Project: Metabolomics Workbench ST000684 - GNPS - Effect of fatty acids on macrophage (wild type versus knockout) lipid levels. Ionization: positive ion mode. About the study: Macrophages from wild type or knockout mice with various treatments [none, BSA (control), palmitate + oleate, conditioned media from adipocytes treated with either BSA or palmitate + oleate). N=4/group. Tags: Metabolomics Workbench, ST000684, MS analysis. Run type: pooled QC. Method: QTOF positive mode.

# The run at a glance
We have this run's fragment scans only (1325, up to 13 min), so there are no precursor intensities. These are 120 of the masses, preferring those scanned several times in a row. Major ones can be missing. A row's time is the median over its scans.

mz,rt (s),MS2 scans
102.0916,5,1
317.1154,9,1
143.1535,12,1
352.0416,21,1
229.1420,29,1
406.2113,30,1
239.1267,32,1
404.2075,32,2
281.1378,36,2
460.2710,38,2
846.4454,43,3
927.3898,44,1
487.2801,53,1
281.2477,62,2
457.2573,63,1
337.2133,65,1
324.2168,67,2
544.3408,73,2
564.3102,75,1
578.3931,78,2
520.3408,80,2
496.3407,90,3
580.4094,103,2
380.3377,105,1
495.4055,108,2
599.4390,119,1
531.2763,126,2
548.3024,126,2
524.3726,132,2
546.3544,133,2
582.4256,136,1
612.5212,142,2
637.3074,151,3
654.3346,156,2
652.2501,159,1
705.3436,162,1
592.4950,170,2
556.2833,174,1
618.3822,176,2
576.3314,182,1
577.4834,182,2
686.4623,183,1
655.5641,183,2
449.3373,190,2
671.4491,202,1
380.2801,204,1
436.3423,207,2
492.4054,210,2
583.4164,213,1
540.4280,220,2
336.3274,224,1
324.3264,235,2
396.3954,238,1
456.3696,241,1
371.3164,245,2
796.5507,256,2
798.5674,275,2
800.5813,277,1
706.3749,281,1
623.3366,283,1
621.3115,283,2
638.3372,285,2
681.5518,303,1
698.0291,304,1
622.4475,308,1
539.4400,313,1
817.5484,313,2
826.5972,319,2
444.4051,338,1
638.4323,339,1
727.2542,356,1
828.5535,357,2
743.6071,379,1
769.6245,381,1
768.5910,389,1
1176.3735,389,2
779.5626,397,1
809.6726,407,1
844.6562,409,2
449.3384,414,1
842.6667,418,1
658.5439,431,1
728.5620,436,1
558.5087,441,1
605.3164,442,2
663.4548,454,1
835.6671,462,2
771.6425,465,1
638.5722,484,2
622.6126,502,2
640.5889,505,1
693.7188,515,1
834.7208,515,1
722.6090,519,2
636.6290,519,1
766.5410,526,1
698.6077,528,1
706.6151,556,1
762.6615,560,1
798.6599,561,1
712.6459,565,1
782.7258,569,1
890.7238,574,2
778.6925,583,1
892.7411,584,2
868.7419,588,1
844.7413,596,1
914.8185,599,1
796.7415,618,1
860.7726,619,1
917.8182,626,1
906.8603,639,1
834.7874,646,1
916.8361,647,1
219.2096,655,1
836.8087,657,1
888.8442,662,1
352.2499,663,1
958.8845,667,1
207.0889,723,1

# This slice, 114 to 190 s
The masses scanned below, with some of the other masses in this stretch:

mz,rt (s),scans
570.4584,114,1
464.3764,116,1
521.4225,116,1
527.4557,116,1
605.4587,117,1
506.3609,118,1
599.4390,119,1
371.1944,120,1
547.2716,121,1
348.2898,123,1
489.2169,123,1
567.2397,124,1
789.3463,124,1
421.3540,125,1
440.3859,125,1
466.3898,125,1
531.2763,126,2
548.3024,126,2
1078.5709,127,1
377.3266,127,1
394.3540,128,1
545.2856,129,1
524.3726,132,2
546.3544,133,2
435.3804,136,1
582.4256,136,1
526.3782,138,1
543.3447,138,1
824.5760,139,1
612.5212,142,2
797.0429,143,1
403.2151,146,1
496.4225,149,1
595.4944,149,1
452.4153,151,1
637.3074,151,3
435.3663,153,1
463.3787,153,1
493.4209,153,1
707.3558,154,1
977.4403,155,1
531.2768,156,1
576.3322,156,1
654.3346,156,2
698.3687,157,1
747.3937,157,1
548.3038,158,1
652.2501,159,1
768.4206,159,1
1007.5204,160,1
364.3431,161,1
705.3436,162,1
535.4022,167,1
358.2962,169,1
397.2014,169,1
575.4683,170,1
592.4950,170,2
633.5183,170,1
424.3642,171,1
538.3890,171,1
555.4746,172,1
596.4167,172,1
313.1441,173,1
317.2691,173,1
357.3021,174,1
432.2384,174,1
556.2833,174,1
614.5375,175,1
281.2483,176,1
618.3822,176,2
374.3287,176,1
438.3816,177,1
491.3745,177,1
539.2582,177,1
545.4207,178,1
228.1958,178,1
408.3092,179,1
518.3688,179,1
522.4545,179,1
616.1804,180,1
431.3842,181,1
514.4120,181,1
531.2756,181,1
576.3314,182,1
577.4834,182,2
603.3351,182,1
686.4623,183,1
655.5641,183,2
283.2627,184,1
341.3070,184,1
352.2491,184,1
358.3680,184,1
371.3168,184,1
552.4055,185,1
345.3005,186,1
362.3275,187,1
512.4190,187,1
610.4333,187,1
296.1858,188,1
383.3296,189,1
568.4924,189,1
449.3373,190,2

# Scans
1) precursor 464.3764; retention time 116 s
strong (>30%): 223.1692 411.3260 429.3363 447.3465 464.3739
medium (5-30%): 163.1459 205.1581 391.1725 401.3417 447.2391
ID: Tentative composition C28H50NO4+. This scan alone may not settle the call.
Peak formulas, by exact mass: 464.3739 C28H50NO4+ (precursor); 447.3465 C28H47O4+ (loss of NH3); 429.3363 C28H45O3+ (loss of H2O + NH3); 411.3260 C28H43O2+ (loss of 2 H2O + NH3); 401.3417 C27H45O2+ (loss of CH5NO2); 223.1692 C14H23O2+; 205.1581 C14H21O+

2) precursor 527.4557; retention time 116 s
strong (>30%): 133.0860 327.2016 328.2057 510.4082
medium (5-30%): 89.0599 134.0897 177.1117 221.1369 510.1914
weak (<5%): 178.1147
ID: By mass alone: 133.0860 C6H13O3+, 89.0599 C4H9O2+. Possible markers: 133.0860 (polyethylene glycol unit), 89.0599 (polyethylene glycol unit).

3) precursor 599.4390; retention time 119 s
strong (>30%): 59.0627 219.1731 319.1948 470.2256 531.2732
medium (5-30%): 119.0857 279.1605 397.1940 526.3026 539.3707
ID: By mass alone: 119.0857 C9H11+.

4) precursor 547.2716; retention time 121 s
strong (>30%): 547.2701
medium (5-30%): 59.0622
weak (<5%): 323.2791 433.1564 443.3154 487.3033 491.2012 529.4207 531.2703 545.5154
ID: Tentative composition C25H45N2O7P2+. Another ion of the same compound would help confirm this.

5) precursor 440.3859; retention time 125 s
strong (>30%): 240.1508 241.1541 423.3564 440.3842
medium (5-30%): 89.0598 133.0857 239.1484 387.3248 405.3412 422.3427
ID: Precursor loses NH3 to 423.3564. By mass alone: 89.0598 C4H9O2+. Possible markers: 89.0598 (polyethylene glycol unit).

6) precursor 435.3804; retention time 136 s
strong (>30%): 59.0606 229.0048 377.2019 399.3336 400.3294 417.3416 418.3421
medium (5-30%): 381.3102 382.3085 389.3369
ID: Precursor loses C2H6O to 389.3369. By mass alone: 59.0606 C2H7N2+.

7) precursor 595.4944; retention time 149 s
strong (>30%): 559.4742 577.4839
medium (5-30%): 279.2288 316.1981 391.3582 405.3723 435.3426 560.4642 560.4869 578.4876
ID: C36H67O6+; most likely C36H66O6 as [M+H]+. No structure assigned.
Peak formulas, by exact mass: 577.4839 C36H65O5+ (loss of H2O); 559.4742 C36H63O4+ (loss of 2 H2O); 405.3723 C27H49O2+; 391.3582 C26H47O2+

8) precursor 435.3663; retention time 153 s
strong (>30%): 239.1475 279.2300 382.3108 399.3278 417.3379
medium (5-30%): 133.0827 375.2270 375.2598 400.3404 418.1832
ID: Tentative composition C24H51O6+. The call may need more than this one scan.

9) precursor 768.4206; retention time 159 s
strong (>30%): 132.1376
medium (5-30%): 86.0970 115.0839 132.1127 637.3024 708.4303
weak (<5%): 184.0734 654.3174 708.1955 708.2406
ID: By mass alone: 132.1376 C7H18NO+, 132.1127 C5H14N3O+, 86.0970 C5H12N+.

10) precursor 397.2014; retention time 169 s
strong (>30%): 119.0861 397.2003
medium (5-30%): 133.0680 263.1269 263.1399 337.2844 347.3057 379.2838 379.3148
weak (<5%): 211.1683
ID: By mass alone: 119.0861 C9H11+.

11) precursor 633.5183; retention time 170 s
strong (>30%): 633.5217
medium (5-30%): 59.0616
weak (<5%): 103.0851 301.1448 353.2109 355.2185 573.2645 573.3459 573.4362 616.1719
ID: Tentative composition C38H69N2O5+. Another ion of the same compound would help confirm this.

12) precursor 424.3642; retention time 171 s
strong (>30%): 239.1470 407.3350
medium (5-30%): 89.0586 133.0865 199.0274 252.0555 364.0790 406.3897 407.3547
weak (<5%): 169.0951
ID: Precursor loses NH3 to 407.3350. By mass alone: 133.0865 C6H13O3+, 89.0586 C4H9O2+. Possible markers: 133.0865 (polyethylene glycol unit), 89.0586 (polyethylene glycol unit).

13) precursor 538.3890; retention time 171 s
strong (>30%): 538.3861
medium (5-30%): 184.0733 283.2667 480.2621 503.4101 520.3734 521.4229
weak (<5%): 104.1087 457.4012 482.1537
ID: The ion is C27H57NO7P+. This scan alone may not settle the call.

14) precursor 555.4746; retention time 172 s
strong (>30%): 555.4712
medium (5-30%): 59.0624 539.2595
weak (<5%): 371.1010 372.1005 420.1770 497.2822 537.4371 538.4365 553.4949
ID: No annotation.

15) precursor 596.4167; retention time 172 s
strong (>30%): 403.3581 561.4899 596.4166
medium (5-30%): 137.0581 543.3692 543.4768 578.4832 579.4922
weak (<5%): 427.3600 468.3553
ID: Tentative composition C33H58NO8+. This scan alone may not settle the call.
Peak formulas, by exact mass: 596.4166 C33H58NO8+ (precursor); 543.3692 C33H51O6+ (loss of 2 H2O + NH3); 403.3581 C27H47O2+

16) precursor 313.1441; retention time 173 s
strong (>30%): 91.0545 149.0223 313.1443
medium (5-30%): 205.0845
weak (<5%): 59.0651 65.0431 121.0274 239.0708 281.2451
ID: [M+H]+ of C19H20O4; probably Benzyl butyl phthalate, CCCCOC(=O)c1ccccc1C(=O)OCc1ccccc1 or a near isomer.
Peak formulas, by exact mass: 313.1443 C19H21O4+ (precursor); 205.0845 C12H13O3+; 149.0223 C8H5O3+; 91.0545 C7H7+
Chance of each structure for C19H20O4 [M+H]+: Benzyl butyl phthalate, CCCCOC(=O)c1ccccc1C(=O)OCc1ccccc1 (0.45); none of these (0.55)

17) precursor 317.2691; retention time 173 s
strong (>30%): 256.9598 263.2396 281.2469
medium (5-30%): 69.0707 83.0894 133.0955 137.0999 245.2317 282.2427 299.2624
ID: The ion is C18H37O4+. This scan alone may not settle the call.

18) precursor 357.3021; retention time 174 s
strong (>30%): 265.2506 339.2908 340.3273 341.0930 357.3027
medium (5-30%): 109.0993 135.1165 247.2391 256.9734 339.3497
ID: Precursor loses H2O to 339.2908. By mass alone: 135.1165 C10H15+.

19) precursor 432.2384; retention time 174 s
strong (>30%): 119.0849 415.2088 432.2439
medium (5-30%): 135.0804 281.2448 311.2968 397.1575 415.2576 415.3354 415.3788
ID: Tentative composition C24H34NO6+. The call may need more than this one scan.
Peak formulas, by exact mass: 415.2088 C24H31O6+ (loss of NH3); 135.0804 C9H11O+; 119.0849 C9H11+

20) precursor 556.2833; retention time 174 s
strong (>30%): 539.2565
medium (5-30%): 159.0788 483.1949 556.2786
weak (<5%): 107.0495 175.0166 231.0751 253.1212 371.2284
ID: Precursor loses NH3 to 539.2565. Formula candidates: C30H42N3O5S+, score 0.20.

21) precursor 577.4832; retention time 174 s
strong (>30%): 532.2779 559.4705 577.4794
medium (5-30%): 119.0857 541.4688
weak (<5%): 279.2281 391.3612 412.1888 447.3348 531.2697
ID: Precursor loses H2O to 559.4705. By mass alone: 119.0857 C9H11+.

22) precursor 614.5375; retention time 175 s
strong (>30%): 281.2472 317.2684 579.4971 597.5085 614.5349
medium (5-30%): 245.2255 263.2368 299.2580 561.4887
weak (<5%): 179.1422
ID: C36H72NO6+; most likely C36H68O6 as [M+NH4]+. No structure assigned.
Peak formulas, by exact mass: 614.5349 C36H72NO6+ (precursor); 597.5085 C36H69O6+ (loss of NH3); 579.4971 C36H67O5+ (loss of H2O + NH3); 561.4887 C36H65O4+ (loss of 2 H2O + NH3); 317.2684 C18H37O4+; 299.2580 C18H35O3+; 281.2472 C18H33O2+; 263.2368 C18H31O+; 245.2255 C18H29+

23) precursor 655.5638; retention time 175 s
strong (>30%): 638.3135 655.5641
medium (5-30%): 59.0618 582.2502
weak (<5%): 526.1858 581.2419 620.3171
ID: The ion is C38H75N2O6+. Another ion of the same compound would help confirm this.

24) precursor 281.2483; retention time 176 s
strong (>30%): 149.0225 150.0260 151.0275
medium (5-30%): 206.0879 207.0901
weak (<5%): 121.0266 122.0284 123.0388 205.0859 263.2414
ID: Tentative composition C18H33O2+. Another ion of the same compound would help confirm this. Much of the strong signal is not assigned to this ion.

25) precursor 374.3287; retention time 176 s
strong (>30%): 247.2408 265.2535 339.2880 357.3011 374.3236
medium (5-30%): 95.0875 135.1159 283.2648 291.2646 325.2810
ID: Likely the lipid MG 18:1 (C21H40O4, [M+NH4]+).
Peak formulas, by exact mass: 374.3236 C21H44NO4+ (precursor); 357.3011 C21H41O4+ (loss of NH3); 339.2880 C21H39O3+ (loss of H2O + NH3); 265.2535 C18H33O+; 247.2408 C18H31+; 135.1159 C10H15+

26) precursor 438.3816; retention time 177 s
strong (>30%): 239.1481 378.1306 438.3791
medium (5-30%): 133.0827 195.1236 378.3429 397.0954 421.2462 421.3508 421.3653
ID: Tentative composition C23H52NO6+. The call may need more than this one scan.

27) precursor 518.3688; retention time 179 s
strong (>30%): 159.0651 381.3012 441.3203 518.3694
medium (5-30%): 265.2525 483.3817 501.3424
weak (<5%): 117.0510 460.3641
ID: The ion is C27H52NO8+.
Peak formulas, by exact mass: 518.3694 C27H52NO8+ (precursor); 501.3424 C27H49O8+ (loss of NH3); 441.3203 C25H45O6+ (loss of C2H7NO2); 265.2525 C18H33O+; 159.0651 C7H11O4+

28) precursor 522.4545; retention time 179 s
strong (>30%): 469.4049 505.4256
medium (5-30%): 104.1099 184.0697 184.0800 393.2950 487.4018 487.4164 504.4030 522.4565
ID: Precursor loses NH3 to 505.4256, H2O + NH3 to 487.4164. Formula candidates: C32H60NO4+, score 0.64. Top candidate: [M+NH4]+ of C32H56O4. Under C32H60NO4+: assigned ions: 505.4256 C32H57O4+, 487.4164 C32H55O3+, 469.4049 C32H53O2+.

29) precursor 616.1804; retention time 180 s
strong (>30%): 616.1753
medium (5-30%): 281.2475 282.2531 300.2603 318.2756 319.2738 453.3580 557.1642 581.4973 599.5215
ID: Unknown.

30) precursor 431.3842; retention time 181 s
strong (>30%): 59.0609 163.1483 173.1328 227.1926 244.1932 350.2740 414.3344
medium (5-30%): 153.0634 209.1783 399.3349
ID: By mass alone: 173.1328 C13H17+, 163.1483 C12H19+, 59.0609 C2H7N2+.

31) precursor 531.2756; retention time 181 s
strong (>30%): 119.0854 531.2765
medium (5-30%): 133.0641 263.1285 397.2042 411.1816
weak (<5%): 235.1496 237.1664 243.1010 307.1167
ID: Tentative composition C33H39O6+. Another ion of the same compound would help confirm this.
Peak formulas, by exact mass: 531.2765 C33H39O6+ (precursor); 411.1816 C24H27O6+; 307.1167 C16H19O6+; 263.1285 C15H19O4+; 243.1010 C15H15O3+; 133.0641 C9H9O+; 119.0854 C9H11+

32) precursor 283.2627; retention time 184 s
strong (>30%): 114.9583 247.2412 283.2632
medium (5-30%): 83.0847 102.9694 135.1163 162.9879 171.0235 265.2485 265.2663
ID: Tentative composition C18H35O2+.

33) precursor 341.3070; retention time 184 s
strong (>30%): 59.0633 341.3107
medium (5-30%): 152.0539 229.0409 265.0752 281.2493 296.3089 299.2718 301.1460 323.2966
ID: Precursor loses H2O to 323.2966.

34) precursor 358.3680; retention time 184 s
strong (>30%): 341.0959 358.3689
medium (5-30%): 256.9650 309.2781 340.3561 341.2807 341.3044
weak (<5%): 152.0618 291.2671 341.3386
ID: Tentative composition C22H48NO2+.

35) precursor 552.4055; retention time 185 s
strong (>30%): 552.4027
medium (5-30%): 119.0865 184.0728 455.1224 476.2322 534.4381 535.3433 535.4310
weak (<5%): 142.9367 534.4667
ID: Tentative composition C28H59NO7P+. This scan alone may not settle the call.

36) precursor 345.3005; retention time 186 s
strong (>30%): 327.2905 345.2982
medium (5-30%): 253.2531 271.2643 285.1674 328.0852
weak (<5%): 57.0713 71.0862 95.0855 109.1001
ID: The ion is C20H41O4+. Likely class: Glycerolipids.
Peak formulas, by exact mass: 345.2982 C20H41O4+ (precursor); 327.2905 C20H39O3+ (loss of H2O); 271.2643 C17H35O2+ (loss of C3H6O2); 253.2531 C17H33O+ (loss of C3H8O3); 95.0855 C7H11+

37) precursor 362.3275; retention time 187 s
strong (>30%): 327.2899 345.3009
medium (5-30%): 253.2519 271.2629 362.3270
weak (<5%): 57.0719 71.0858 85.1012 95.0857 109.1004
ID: Likely the lipid MG 17:0 (C20H40O4, [M+NH4]+).
Peak formulas, by exact mass: 362.3270 C20H44NO4+ (precursor); 345.3009 C20H41O4+ (loss of NH3); 327.2899 C20H39O3+ (loss of H2O + NH3); 271.2629 C17H35O2+ (loss of C3H9NO2); 253.2519 C17H33O+

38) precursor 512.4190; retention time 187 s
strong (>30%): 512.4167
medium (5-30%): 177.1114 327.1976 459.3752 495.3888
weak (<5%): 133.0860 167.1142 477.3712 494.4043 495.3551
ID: Tentative composition C26H58NO8+. This scan alone may not settle the call.

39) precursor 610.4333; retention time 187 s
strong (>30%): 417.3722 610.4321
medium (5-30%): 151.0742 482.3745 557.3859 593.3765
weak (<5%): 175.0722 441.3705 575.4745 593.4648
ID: C34H60NO8+; most likely C34H56O8 as [M+NH4]+. No structure assigned. Likely class: Prenol lipids.
Peak formulas, by exact mass: 610.4321 C34H60NO8+ (precursor); 557.3859 C34H53O6+ (loss of 2 H2O + NH3); 482.3745 C32H50O3+•; 441.3705 C30H49O2+; 417.3722 C28H49O2+; 151.0742 C9H11O2+
Chance of each structure for C34H56O8 [M+NH4]+: Cc1c(OC2OC(C(=O)O)C(O)C(O)C2O)cc2c(c1C)OC(C)(CCCC(C)CCCC(C)CCCC(C)C)CC2 (in silico) (0.19); none of these (0.81)

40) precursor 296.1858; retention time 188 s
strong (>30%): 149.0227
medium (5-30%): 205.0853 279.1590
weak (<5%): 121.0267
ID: [M+NH4]+ of C16H22O4; probably Dibutyl phthalate, CCCCOC(=O)c1ccccc1C(=O)OCCCC or a near isomer. Likely class: Benzene and substituted derivatives.
Peak formulas, by exact mass: 279.1590 C16H23O4+ (loss of NH3); 149.0227 C8H5O3+
Chance of each structure for C16H22O4 [M+NH4]+: Dibutyl phthalate, CCCCOC(=O)c1ccccc1C(=O)OCCCC (0.45); Diisobutyl phthalate, CC(C)COC(=O)c1ccccc1C(=O)OCC(C)C (0.03); none of these (0.52)

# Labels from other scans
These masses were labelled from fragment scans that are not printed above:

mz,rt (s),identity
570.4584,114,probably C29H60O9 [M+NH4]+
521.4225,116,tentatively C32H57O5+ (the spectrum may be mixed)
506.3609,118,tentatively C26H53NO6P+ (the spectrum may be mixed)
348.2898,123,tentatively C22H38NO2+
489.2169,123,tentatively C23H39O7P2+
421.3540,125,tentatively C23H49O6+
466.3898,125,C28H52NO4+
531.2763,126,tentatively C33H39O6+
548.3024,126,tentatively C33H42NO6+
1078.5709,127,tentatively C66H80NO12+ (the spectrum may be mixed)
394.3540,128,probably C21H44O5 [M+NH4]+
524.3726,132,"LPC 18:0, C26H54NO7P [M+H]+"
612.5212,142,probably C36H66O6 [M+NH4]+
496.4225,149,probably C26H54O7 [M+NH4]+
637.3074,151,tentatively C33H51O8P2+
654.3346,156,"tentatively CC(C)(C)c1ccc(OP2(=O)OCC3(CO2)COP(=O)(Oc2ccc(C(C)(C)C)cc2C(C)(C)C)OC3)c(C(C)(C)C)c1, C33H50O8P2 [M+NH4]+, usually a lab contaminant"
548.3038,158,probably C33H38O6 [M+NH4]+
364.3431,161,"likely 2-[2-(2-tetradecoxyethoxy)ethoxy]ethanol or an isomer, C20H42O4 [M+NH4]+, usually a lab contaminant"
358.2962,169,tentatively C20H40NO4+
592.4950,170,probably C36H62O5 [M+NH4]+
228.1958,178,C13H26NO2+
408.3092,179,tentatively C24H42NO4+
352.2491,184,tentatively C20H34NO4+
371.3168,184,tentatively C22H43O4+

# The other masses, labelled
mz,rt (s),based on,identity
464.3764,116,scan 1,tentatively C28H50NO4+
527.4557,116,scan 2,unknown
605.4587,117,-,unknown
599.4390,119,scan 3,unknown
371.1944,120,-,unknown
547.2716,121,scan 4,tentatively C25H45N2O7P2+
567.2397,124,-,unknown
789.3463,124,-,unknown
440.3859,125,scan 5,unknown
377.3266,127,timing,probably [M+H]+ of the molecule that gives 394.3540 (C21H44O5)
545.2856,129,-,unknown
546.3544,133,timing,probably [M+Na]+ of the molecule that gives 524.3726 (LPC 18:0)
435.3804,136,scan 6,unknown
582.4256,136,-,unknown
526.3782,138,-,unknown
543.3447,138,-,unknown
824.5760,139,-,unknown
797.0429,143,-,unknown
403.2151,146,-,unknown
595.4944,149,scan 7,probably C36H66O6 [M+H]+
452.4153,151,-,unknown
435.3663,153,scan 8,tentatively C24H51O6+
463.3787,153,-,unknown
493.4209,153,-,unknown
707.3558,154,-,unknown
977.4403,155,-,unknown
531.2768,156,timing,probably [M+H]+ of the molecule that gives 548.3038 (C33H38O6)
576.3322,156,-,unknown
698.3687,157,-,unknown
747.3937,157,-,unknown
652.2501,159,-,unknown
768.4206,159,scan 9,unknown
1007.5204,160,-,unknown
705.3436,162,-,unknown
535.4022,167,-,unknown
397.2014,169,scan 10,unknown
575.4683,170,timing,probably [M+H]+ of the molecule that gives 592.4950 (C36H62O5)
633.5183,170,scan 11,tentatively C38H69N2O5+
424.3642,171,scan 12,unknown
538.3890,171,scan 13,probably C27H57NO7P+
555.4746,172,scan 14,unknown
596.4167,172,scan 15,tentatively C33H58NO8+
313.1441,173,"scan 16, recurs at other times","likely Benzyl butyl phthalate or an isomer, C19H20O4 [M+H]+, usually a lab contaminant (perhaps background, or a peak's tail)"
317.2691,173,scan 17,probably C18H37O4+
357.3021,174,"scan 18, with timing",probably [M+H]+ of the molecule that gives 374.3287 (likely MG 18:1)
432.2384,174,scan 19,tentatively C24H34NO6+
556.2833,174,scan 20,unknown
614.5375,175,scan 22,probably C36H68O6 [M+NH4]+
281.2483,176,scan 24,tentatively C18H33O2+ (the spectrum may be mixed)
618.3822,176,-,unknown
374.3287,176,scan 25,"likely MG 18:1, C21H40O4 [M+NH4]+"
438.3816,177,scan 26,tentatively C23H52NO6+
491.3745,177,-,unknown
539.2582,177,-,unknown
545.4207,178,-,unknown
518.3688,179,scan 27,C27H52NO8+
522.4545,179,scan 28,unknown
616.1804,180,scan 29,unknown
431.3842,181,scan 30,unknown
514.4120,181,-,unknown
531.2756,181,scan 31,tentatively C33H39O6+
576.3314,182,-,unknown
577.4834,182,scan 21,unknown
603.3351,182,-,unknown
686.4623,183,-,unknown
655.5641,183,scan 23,probably C38H75N2O6+
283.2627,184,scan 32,tentatively C18H35O2+
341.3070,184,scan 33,unknown
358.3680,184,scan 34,tentatively C22H48NO2+
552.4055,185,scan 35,tentatively C28H59NO7P+
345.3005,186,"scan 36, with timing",probably [M+H]+ of the molecule that gives 362.3275 (likely MG 17:0)
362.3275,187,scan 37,"likely MG 17:0, C20H40O4 [M+NH4]+"
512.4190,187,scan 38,tentatively C26H58NO8+
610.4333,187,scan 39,probably C34H56O8 [M+NH4]+
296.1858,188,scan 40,"likely Dibutyl phthalate or an isomer, C16H22O4 [M+NH4]+, usually a lab contaminant"
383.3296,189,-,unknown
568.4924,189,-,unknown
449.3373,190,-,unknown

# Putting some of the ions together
- At 128 s, 2 masses probably come from one molecule, C21H44O5: 394.3540 [M+NH4]+ and 377.3266 [M+H]+.
- At 132 s, 2 masses probably come from one molecule, LPC 18:0 (C26H54NO7P): 524.3726 [M+H]+ and 546.3544 [M+Na]+.
- At 158 s, 2 masses probably come from one molecule, C33H38O6: 548.3038 [M+NH4]+ and 531.2768 [M+H]+.
- At 170 s, 2 masses probably come from one molecule, C36H62O5: 592.4950 [M+NH4]+ and 575.4683 [M+H]+.
- At 176 s, 2 masses probably come from one molecule, likely MG 18:1 (C21H40O4): 374.3287 [M+NH4]+ and 357.3021 [M+H]+.
- At 187 s, 2 masses probably come from one molecule, likely MG 17:0 (C20H40O4): 362.3275 [M+NH4]+ and 345.3005 [M+H]+.